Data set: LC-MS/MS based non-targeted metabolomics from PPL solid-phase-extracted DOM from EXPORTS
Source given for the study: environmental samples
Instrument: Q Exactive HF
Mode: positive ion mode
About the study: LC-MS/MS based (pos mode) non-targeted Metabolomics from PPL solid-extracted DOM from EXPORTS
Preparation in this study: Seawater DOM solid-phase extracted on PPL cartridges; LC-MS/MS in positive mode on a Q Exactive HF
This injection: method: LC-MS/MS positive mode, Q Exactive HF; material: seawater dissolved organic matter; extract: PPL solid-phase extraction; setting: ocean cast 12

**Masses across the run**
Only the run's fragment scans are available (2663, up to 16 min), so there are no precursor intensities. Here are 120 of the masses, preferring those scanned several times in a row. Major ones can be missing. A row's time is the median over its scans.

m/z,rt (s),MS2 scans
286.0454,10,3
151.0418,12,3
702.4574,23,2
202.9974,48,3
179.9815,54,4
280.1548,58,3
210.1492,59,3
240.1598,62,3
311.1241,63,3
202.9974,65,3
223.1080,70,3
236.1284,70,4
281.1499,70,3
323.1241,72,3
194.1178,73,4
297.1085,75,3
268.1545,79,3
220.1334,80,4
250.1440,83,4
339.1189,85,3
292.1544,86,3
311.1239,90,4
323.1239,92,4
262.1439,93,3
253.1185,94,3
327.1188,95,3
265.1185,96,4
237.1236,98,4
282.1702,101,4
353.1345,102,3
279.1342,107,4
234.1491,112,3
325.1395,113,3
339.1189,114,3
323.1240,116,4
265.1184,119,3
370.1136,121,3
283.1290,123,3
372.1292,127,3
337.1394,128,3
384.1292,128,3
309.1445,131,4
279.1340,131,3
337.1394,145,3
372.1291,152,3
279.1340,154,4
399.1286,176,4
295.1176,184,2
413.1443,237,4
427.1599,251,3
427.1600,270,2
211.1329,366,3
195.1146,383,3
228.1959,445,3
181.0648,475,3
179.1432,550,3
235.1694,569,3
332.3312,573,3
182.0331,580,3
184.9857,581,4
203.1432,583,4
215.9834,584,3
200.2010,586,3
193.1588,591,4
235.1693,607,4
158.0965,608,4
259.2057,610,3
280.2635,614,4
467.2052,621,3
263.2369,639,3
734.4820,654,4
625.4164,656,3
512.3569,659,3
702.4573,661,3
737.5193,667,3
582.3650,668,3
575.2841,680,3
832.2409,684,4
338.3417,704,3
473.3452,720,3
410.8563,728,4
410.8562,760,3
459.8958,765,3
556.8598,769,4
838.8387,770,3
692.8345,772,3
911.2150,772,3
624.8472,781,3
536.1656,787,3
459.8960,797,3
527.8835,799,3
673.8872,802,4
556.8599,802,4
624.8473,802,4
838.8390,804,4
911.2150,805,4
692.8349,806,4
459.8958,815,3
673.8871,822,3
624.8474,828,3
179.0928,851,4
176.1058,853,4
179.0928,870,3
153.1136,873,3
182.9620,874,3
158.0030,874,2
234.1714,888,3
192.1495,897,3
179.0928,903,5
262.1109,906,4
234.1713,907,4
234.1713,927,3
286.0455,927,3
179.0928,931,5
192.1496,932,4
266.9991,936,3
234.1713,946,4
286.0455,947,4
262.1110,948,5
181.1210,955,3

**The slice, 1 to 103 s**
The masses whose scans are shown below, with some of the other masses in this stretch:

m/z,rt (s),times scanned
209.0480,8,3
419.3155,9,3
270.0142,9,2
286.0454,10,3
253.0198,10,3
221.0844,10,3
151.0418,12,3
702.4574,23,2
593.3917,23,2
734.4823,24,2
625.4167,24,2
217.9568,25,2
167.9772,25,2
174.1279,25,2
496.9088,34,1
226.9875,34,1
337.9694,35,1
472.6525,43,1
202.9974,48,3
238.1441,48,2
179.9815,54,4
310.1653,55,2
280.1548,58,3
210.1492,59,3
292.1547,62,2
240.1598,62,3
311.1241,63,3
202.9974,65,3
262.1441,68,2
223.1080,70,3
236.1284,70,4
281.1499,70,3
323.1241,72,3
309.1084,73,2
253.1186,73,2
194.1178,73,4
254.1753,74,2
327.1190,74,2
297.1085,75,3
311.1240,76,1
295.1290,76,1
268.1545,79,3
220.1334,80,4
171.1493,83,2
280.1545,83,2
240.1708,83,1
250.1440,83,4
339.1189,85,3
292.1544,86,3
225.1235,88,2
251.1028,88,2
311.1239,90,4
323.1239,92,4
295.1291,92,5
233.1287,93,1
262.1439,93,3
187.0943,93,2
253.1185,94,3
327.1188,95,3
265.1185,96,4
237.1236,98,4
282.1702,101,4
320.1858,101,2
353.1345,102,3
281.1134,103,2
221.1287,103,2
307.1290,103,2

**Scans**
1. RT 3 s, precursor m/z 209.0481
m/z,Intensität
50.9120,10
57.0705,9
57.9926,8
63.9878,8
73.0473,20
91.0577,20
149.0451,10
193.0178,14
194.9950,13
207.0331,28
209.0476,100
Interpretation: Likely siloxane background ion. Estimated probability 0.95.

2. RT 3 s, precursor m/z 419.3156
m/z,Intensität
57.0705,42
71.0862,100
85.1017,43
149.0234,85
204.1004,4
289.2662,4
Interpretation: Likely formula C26H42O4 ([M+H]+, ion C26H43O4+). Estimated probability 0.98. Class: Benzene and substituted derivatives.
Annotated peaks:
  57.0705 = C4H9+
  71.0862 = C5H11+
  85.1017 = C6H13+
  149.0234 = C8H5O3+

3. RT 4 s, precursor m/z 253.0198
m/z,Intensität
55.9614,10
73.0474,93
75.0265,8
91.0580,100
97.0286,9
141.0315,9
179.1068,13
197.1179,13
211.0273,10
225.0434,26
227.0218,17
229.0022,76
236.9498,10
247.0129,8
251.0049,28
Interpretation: Reads as iron adduct ion (FeC7H17O4S+). Estimated probability 0.92.

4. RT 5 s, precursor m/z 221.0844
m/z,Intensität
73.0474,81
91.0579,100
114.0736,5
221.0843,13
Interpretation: Likely metal adduct ion. Estimated probability 0.97.

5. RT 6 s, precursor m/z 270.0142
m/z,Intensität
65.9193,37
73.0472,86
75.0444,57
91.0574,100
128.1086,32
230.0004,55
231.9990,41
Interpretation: Likely siloxane background ion. A better scan would help confirm this. Estimated probability 0.93.

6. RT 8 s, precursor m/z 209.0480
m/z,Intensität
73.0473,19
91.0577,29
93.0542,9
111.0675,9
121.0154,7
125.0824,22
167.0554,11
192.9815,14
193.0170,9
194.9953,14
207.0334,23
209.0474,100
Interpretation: Likely metal adduct ion. Estimated probability 0.97.

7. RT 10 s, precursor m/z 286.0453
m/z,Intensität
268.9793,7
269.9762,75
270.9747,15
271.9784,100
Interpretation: Likely inorganic or metal-containing ion. A better scan would help confirm this. Estimated probability 0.78.

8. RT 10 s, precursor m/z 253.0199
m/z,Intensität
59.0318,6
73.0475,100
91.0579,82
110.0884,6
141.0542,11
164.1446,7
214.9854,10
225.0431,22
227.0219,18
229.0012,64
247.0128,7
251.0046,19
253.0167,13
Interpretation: Reads as iron adduct ion (FeC7H17O4S+). Estimated probability 0.92.

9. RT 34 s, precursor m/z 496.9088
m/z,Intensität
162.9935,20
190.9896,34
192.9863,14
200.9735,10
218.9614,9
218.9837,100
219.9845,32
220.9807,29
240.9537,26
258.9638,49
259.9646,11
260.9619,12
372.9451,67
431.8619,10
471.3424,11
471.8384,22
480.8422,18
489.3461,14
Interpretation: Likely inorganic or metal-containing ion. Estimated probability 0.80.

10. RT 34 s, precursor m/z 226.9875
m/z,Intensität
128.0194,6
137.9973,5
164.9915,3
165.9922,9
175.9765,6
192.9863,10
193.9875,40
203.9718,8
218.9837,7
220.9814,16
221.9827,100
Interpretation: Likely inorganic or metal-containing ion. Estimated probability 0.80.

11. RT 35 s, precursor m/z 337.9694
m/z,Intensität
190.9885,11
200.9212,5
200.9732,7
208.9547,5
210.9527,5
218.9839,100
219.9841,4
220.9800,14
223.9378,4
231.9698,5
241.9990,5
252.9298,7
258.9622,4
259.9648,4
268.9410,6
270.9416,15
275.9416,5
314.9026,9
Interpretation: Likely inorganic or metal-containing ion. Estimated probability 0.80.

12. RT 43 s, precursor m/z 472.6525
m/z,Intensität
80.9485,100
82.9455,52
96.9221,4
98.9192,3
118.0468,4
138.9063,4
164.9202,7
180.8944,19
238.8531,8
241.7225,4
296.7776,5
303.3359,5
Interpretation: Likely inorganic or metal-containing ion. Estimated probability 0.80.

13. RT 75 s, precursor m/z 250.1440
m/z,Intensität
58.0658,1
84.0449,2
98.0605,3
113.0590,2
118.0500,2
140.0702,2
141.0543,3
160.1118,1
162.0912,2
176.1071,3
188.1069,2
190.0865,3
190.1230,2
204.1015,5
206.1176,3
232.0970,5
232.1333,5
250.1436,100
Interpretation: The ion is C14H20NO3+. Estimated probability 1.00.
Annotated peaks:
  58.0658 = C3H8N+
  84.0449 = C4H6NO+
  98.0605 = C5H8NO+
  118.0500 = C4H8NO3+
  140.0702 = C7H10NO2+
  141.0543 = C7H9O3+
  160.1118 = C11H14N+ (loss of C3H6O3)
  162.0912 = C10H12NO+ (loss of C4H8O2)
  176.1071 = C11H14NO+ (loss of C3H6O2)
  188.1069 = C12H14NO+ (loss of C2H6O2)
  190.0865 = C11H12NO2+ (loss of C3H8O)
  190.1230 = C12H16NO+ (loss of C2H4O2)
  206.1176 = C12H16NO2+ (loss of C2H4O)
  232.1333 = C14H18NO2+ (loss of H2O)
  250.1436 = C14H20NO3+ (precursor)

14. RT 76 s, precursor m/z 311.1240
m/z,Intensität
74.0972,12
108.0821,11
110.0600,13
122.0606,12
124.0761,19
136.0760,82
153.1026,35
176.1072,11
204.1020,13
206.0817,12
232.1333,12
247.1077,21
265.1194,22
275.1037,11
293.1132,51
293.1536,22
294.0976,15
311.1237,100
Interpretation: Likely formula C14H18N2O6 ([M+H]+, ion C14H19N2O6+). Estimated probability 0.79. Class: Carboxylic acids and derivatives.
Annotated peaks:
  74.0972 = C4H12N+
  108.0821 = C7H10N+
  110.0600 = C6H8NO+
  122.0606 = C7H8NO+
  124.0761 = C7H10NO+
  136.0760 = C8H10NO+
  153.1026 = C8H13N2O+
  176.1072 = C11H14NO+
  204.1020 = C12H14NO2+
  206.0817 = C11H12NO3+
  247.1077 = C13H15N2O3+ (loss of CH2O2 + H2O)
  265.1194 = C13H17N2O4+ (loss of CH2O2)
  275.1037 = C14H15N2O4+ (loss of 2 H2O)
  293.1132 = C14H17N2O5+ (loss of H2O)
  294.0976 = C14H16NO6+ (loss of NH3)
  311.1237 = C14H19N2O6+ (precursor)

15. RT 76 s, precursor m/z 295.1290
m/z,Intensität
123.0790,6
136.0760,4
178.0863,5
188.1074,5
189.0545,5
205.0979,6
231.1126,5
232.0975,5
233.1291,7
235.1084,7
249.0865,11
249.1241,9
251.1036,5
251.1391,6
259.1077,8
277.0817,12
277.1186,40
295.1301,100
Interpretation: The ion is C14H19N2O5+. Estimated probability 1.00.
Annotated peaks:
  136.0760 = C8H10NO+
  178.0863 = C10H12NO2+
  188.1074 = C12H14NO+
  189.0545 = C11H9O3+
  205.0979 = C11H13N2O2+ (loss of C3H6O3)
  231.1126 = C13H15N2O2+ (loss of CH2O2 + H2O)
  232.0975 = C13H14NO3+ (loss of CH5NO2)
  233.1291 = C13H17N2O2+ (loss of CH2O3)
  235.1084 = C12H15N2O3+ (loss of C2H4O2)
  249.1241 = C13H17N2O3+ (loss of CH2O2)
  251.1036 = C12H15N2O4+ (loss of C2H4O)
  251.1391 = C13H19N2O3+ (loss of CO2)
  259.1077 = C14H15N2O3+ (loss of 2 H2O)
  277.1186 = C14H17N2O4+ (loss of H2O)
  295.1301 = C14H19N2O5+ (precursor)

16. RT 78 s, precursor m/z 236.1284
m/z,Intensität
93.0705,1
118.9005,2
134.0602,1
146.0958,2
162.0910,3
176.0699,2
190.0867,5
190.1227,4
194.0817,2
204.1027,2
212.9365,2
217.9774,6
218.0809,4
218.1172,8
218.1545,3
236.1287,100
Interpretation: The ion is C13H18NO3+. Estimated probability 0.96.
Annotated peaks:
  93.0705 = C7H9+
  134.0602 = C8H8NO+
  162.0910 = C10H12NO+ (loss of C3H6O2)
  190.0867 = C11H12NO2+ (loss of C2H6O)
  190.1227 = C12H16NO+ (loss of CH2O2)
  194.0817 = C10H12NO3+ (loss of C3H6)
  204.1027 = C12H14NO2+ (loss of CH4O)
  218.1172 = C13H16NO2+ (loss of H2O)
  236.1287 = C13H18NO3+ (precursor)

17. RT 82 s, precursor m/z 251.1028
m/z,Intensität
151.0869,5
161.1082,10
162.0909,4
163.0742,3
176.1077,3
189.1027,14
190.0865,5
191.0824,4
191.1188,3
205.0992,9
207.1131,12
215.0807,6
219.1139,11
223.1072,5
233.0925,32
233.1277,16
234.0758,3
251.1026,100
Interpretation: The ion is C12H15N2O4+. Estimated probability 1.00.
Annotated peaks:
  151.0869 = C8H11N2O+
  161.1082 = C10H13N2+ (loss of C2H2O4)
  162.0909 = C10H12NO+ (loss of C2H3NO3)
  176.1077 = C11H14NO+ (loss of CHNO3)
  189.1027 = C11H13N2O+ (loss of CH2O3)
  190.0865 = C11H12NO2+ (loss of CH3NO2)
  191.0824 = C10H11N2O2+ (loss of C2H4O2)
  207.1131 = C11H15N2O2+ (loss of CO2)
  233.0925 = C12H13N2O3+ (loss of H2O)
  234.0758 = C12H12NO4+ (loss of NH3)
  251.1026 = C12H15N2O4+ (precursor)

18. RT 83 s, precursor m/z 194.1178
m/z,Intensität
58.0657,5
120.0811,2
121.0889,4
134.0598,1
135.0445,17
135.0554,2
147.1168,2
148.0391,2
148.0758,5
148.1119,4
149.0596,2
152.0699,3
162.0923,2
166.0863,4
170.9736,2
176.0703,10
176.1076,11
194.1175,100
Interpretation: The ion is C11H16NO2+. Estimated probability 1.00.
Annotated peaks:
  58.0657 = C3H8N+
  120.0811 = C8H10N+ (loss of C3H6O2)
  121.0889 = C8H11N+•
  134.0598 = C8H8NO+ (loss of C3H8O)
  135.0445 = C8H7O2+ (loss of C3H9N)
  148.0758 = C9H10NO+ (loss of C2H6O)
  148.1119 = C10H14N+ (loss of CH2O2)
  149.0596 = C9H9O2+ (loss of C2H7N)
  162.0923 = C10H12NO+ (loss of CH4O)
  166.0863 = C9H12NO2+ (loss of C2H4)
  176.1076 = C11H14NO+ (loss of H2O)
  194.1175 = C11H16NO2+ (precursor)

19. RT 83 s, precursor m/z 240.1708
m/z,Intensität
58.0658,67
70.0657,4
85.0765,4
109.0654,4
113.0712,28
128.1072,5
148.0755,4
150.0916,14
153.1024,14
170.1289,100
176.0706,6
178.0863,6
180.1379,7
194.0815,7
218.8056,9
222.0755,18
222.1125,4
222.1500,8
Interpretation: Small ions: 170.1289 C8H16N3O+, 153.1024 C8H13N2O+, 150.0916 C9H12NO+, 113.0712 C5H9N2O+.

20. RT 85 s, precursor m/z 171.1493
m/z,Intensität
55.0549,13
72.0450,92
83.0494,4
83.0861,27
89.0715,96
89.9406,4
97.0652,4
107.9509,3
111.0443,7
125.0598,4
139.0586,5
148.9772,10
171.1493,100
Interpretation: Likely formula C9H18N2O ([M+H]+, ion C9H19N2O+). Estimated probability 0.95.
Candidates for C9H18N2O [M+H]+, with the chance of each:
  3-Cyclohexyl-1,1-dimethylurea, CN(C)C(=O)NC1CCCCC1: 0.43
  something else: 0.57
Annotated peaks:
  55.0549 = C4H7+
  72.0450 = C3H6NO+ (loss of C6H13N)
  83.0494 = C5H7O+ (loss of C4H12N2)
  83.0861 = C6H11+ (loss of C3H8N2O)
  89.0715 = C3H9N2O+ (loss of C6H10)
  97.0652 = C6H9O+ (loss of C3H10N2)
  171.1493 = C9H19N2O+ (precursor)

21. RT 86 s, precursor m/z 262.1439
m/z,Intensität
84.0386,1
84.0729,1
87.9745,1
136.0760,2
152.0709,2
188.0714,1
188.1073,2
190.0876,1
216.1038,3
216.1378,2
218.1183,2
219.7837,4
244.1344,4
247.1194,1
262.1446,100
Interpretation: The ion is C15H20NO3+. Estimated probability 0.98.
Annotated peaks:
  136.0760 = C8H10NO+
  152.0709 = C8H10NO2+
  188.0714 = C11H10NO2+ (loss of C4H10O)
  188.1073 = C12H14NO+ (loss of C3H6O2)
  190.0876 = C11H12NO2+ (loss of C4H8O)
  218.1183 = C13H16NO2+ (loss of C2H4O)
  244.1344 = C15H18NO2+ (loss of H2O)
  262.1446 = C15H20NO3+ (precursor)

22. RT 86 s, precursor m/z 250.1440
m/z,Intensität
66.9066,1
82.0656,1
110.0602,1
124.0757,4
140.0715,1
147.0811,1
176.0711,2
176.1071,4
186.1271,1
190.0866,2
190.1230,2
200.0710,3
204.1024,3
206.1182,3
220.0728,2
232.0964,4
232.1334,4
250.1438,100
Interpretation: The ion is C14H20NO3+. Estimated probability 0.98.
Annotated peaks:
  82.0656 = C5H8N+
  110.0602 = C6H8NO+
  124.0757 = C7H10NO+
  140.0715 = C7H10NO2+
  147.0811 = C10H11O+
  176.0711 = C10H10NO2+ (loss of C4H10O)
  176.1071 = C11H14NO+ (loss of C3H6O2)
  190.0866 = C11H12NO2+ (loss of C3H8O)
  190.1230 = C12H16NO+ (loss of C2H4O2)
  204.1024 = C12H14NO2+ (loss of C2H6O)
  206.1182 = C12H16NO2+ (loss of C2H4O)
  232.1334 = C14H18NO2+ (loss of H2O)
  250.1438 = C14H20NO3+ (precursor)

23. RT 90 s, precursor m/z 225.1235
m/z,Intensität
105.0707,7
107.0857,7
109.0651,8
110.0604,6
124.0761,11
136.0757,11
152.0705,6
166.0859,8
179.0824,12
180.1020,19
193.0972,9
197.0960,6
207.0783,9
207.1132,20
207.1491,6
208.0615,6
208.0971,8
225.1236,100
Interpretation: Likely formula C11H16N2O3 ([M+H]+, ion C11H17N2O3+). Estimated probability 0.84.
Annotated peaks:
  105.0707 = C8H9+
  107.0857 = C8H11+
  109.0651 = C7H9O+
  110.0604 = C6H8NO+
  124.0761 = C7H10NO+
  136.0757 = C8H10NO+ (loss of C3H7NO2)
  152.0705 = C8H10NO2+ (loss of C3H7NO)
  166.0859 = C9H12NO2+ (loss of C2H5NO)
  179.0824 = C9H11N2O2+ (loss of C2H6O)
  180.1020 = C10H14NO2+ (loss of CH3NO)
  193.0972 = C10H13N2O2+ (loss of CH4O)
  207.1132 = C11H15N2O2+ (loss of H2O)
  208.0971 = C11H14NO3+ (loss of NH3)
  225.1236 = C11H17N2O3+ (precursor)

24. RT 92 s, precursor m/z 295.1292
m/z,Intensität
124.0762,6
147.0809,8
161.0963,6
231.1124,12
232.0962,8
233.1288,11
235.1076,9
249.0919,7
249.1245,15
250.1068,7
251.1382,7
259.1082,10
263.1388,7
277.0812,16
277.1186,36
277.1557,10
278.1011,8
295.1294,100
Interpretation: The ion is C14H19N2O5+. Estimated probability 1.00.
Annotated peaks:
  124.0762 = C7H10NO+
  147.0809 = C10H11O+
  161.0963 = C11H13O+
  233.1288 = C13H17N2O2+ (loss of CH2O3)
  235.1076 = C12H15N2O3+ (loss of C2H4O2)
  249.1245 = C13H17N2O3+ (loss of CH2O2)
  259.1082 = C14H15N2O3+ (loss of 2 H2O)
  277.1186 = C14H17N2O4+ (loss of H2O)
  295.1294 = C14H19N2O5+ (precursor)

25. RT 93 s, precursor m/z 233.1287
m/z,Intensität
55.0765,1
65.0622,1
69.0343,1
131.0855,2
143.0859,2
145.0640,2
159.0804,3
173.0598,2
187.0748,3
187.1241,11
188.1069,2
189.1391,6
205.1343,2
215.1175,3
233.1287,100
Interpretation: Likely formula C13H16N2O2 ([M+H]+, ion C13H17N2O2+). Estimated probability 0.73.
Candidates for C13H16N2O2 [M+H]+, with the chance of each:
  Pirmagrel, O=C(O)CCCCCc1cccc2cncn12: 0.14
  something else: 0.86
Annotated peaks:
  69.0343 = C4H5O+
  131.0855 = C10H11+
  143.0859 = C11H11+ (loss of C2H6N2O2)
  159.0804 = C11H11O+ (loss of C2H6N2O)
  173.0598 = C11H9O2+ (loss of C2H8N2)
  187.1241 = C12H15N2+ (loss of CH2O2)
  188.1069 = C12H14NO+ (loss of CH3NO)
  189.1391 = C12H17N2+ (loss of CO2)
  205.1343 = C12H17N2O+ (loss of CO)
  233.1287 = C13H17N2O2+ (precursor)

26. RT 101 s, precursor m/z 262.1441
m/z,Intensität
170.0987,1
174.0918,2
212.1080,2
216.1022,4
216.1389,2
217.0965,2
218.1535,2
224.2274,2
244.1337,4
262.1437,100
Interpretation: Likely formula C15H19NO3 ([M+H]+, ion C15H20NO3+). Estimated probability 1.00.
Candidates for C15H19NO3 [M+H]+, with the chance of each:
  Ximoprofen, CC(C(=O)O)c1ccc(C2CCCC(=NO)C2)cc1: 0.13
  something else: 0.87
Annotated peaks:
  174.0918 = C11H12NO+ (loss of C4H8O2)
  212.1080 = C14H14NO+
  216.1022 = C13H14NO2+ (loss of C2H6O)
  216.1389 = C14H18NO+ (loss of CH2O2)
  244.1337 = C15H18NO2+ (loss of H2O)
  262.1437 = C15H20NO3+ (precursor)

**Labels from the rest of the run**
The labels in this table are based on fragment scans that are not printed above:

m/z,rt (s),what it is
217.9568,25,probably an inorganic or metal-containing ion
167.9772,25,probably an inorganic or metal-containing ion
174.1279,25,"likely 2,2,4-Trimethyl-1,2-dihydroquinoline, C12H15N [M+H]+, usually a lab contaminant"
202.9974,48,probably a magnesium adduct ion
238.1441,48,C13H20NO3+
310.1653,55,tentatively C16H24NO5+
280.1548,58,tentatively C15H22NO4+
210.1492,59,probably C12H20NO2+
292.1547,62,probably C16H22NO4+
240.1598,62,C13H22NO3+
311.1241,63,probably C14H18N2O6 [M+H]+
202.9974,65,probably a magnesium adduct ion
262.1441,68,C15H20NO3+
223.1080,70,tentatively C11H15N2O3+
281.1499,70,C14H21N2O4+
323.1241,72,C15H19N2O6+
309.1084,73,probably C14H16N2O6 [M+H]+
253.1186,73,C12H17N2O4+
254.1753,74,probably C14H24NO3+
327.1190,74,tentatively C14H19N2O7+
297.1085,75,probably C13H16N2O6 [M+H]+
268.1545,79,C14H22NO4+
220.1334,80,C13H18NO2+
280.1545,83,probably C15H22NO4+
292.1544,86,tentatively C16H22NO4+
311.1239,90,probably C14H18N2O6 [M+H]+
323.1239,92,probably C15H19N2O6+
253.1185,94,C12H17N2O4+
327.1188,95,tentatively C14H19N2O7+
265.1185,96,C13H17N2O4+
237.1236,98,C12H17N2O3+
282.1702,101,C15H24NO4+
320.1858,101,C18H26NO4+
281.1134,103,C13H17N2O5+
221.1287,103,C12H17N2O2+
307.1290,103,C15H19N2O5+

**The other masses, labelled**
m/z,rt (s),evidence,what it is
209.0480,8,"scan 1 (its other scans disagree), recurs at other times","probably a siloxane background ion (perhaps background, or a peak's tail)"
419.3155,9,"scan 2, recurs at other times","probably C26H42O4 [M+H]+ (perhaps background, or a peak's tail)"
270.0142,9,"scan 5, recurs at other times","probably a siloxane background ion (perhaps background, or a peak's tail)"
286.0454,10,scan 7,probably an inorganic or metal-containing ion
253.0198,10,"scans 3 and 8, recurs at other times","probably an iron adduct ion (perhaps background, or a peak's tail)"
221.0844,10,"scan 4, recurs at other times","probably a metal adduct ion (perhaps background, or a peak's tail)"
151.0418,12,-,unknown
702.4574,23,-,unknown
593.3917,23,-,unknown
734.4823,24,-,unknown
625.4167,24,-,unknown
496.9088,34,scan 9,probably an inorganic or metal-containing ion
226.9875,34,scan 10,probably an inorganic or metal-containing ion
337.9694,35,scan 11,probably an inorganic or metal-containing ion
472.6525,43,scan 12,probably an inorganic or metal-containing ion
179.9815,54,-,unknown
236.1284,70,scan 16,C13H18NO3+
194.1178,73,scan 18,C11H16NO2+
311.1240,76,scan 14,probably C14H18N2O6 [M+H]+
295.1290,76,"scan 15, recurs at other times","C14H19N2O5+ (perhaps background, or a peak's tail)"
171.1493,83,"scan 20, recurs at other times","probably C9H18N2O [M+H]+ (perhaps background, or a peak's tail)"
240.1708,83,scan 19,unknown
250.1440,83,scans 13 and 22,C14H20NO3+
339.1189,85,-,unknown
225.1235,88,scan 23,probably C11H16N2O3 [M+H]+
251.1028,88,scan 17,C12H15N2O4+
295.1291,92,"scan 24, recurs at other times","C14H19N2O5+ (perhaps background, or a peak's tail)"
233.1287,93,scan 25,probably C13H16N2O2 [M+H]+
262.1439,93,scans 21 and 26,probably C15H19NO3 [M+H]+
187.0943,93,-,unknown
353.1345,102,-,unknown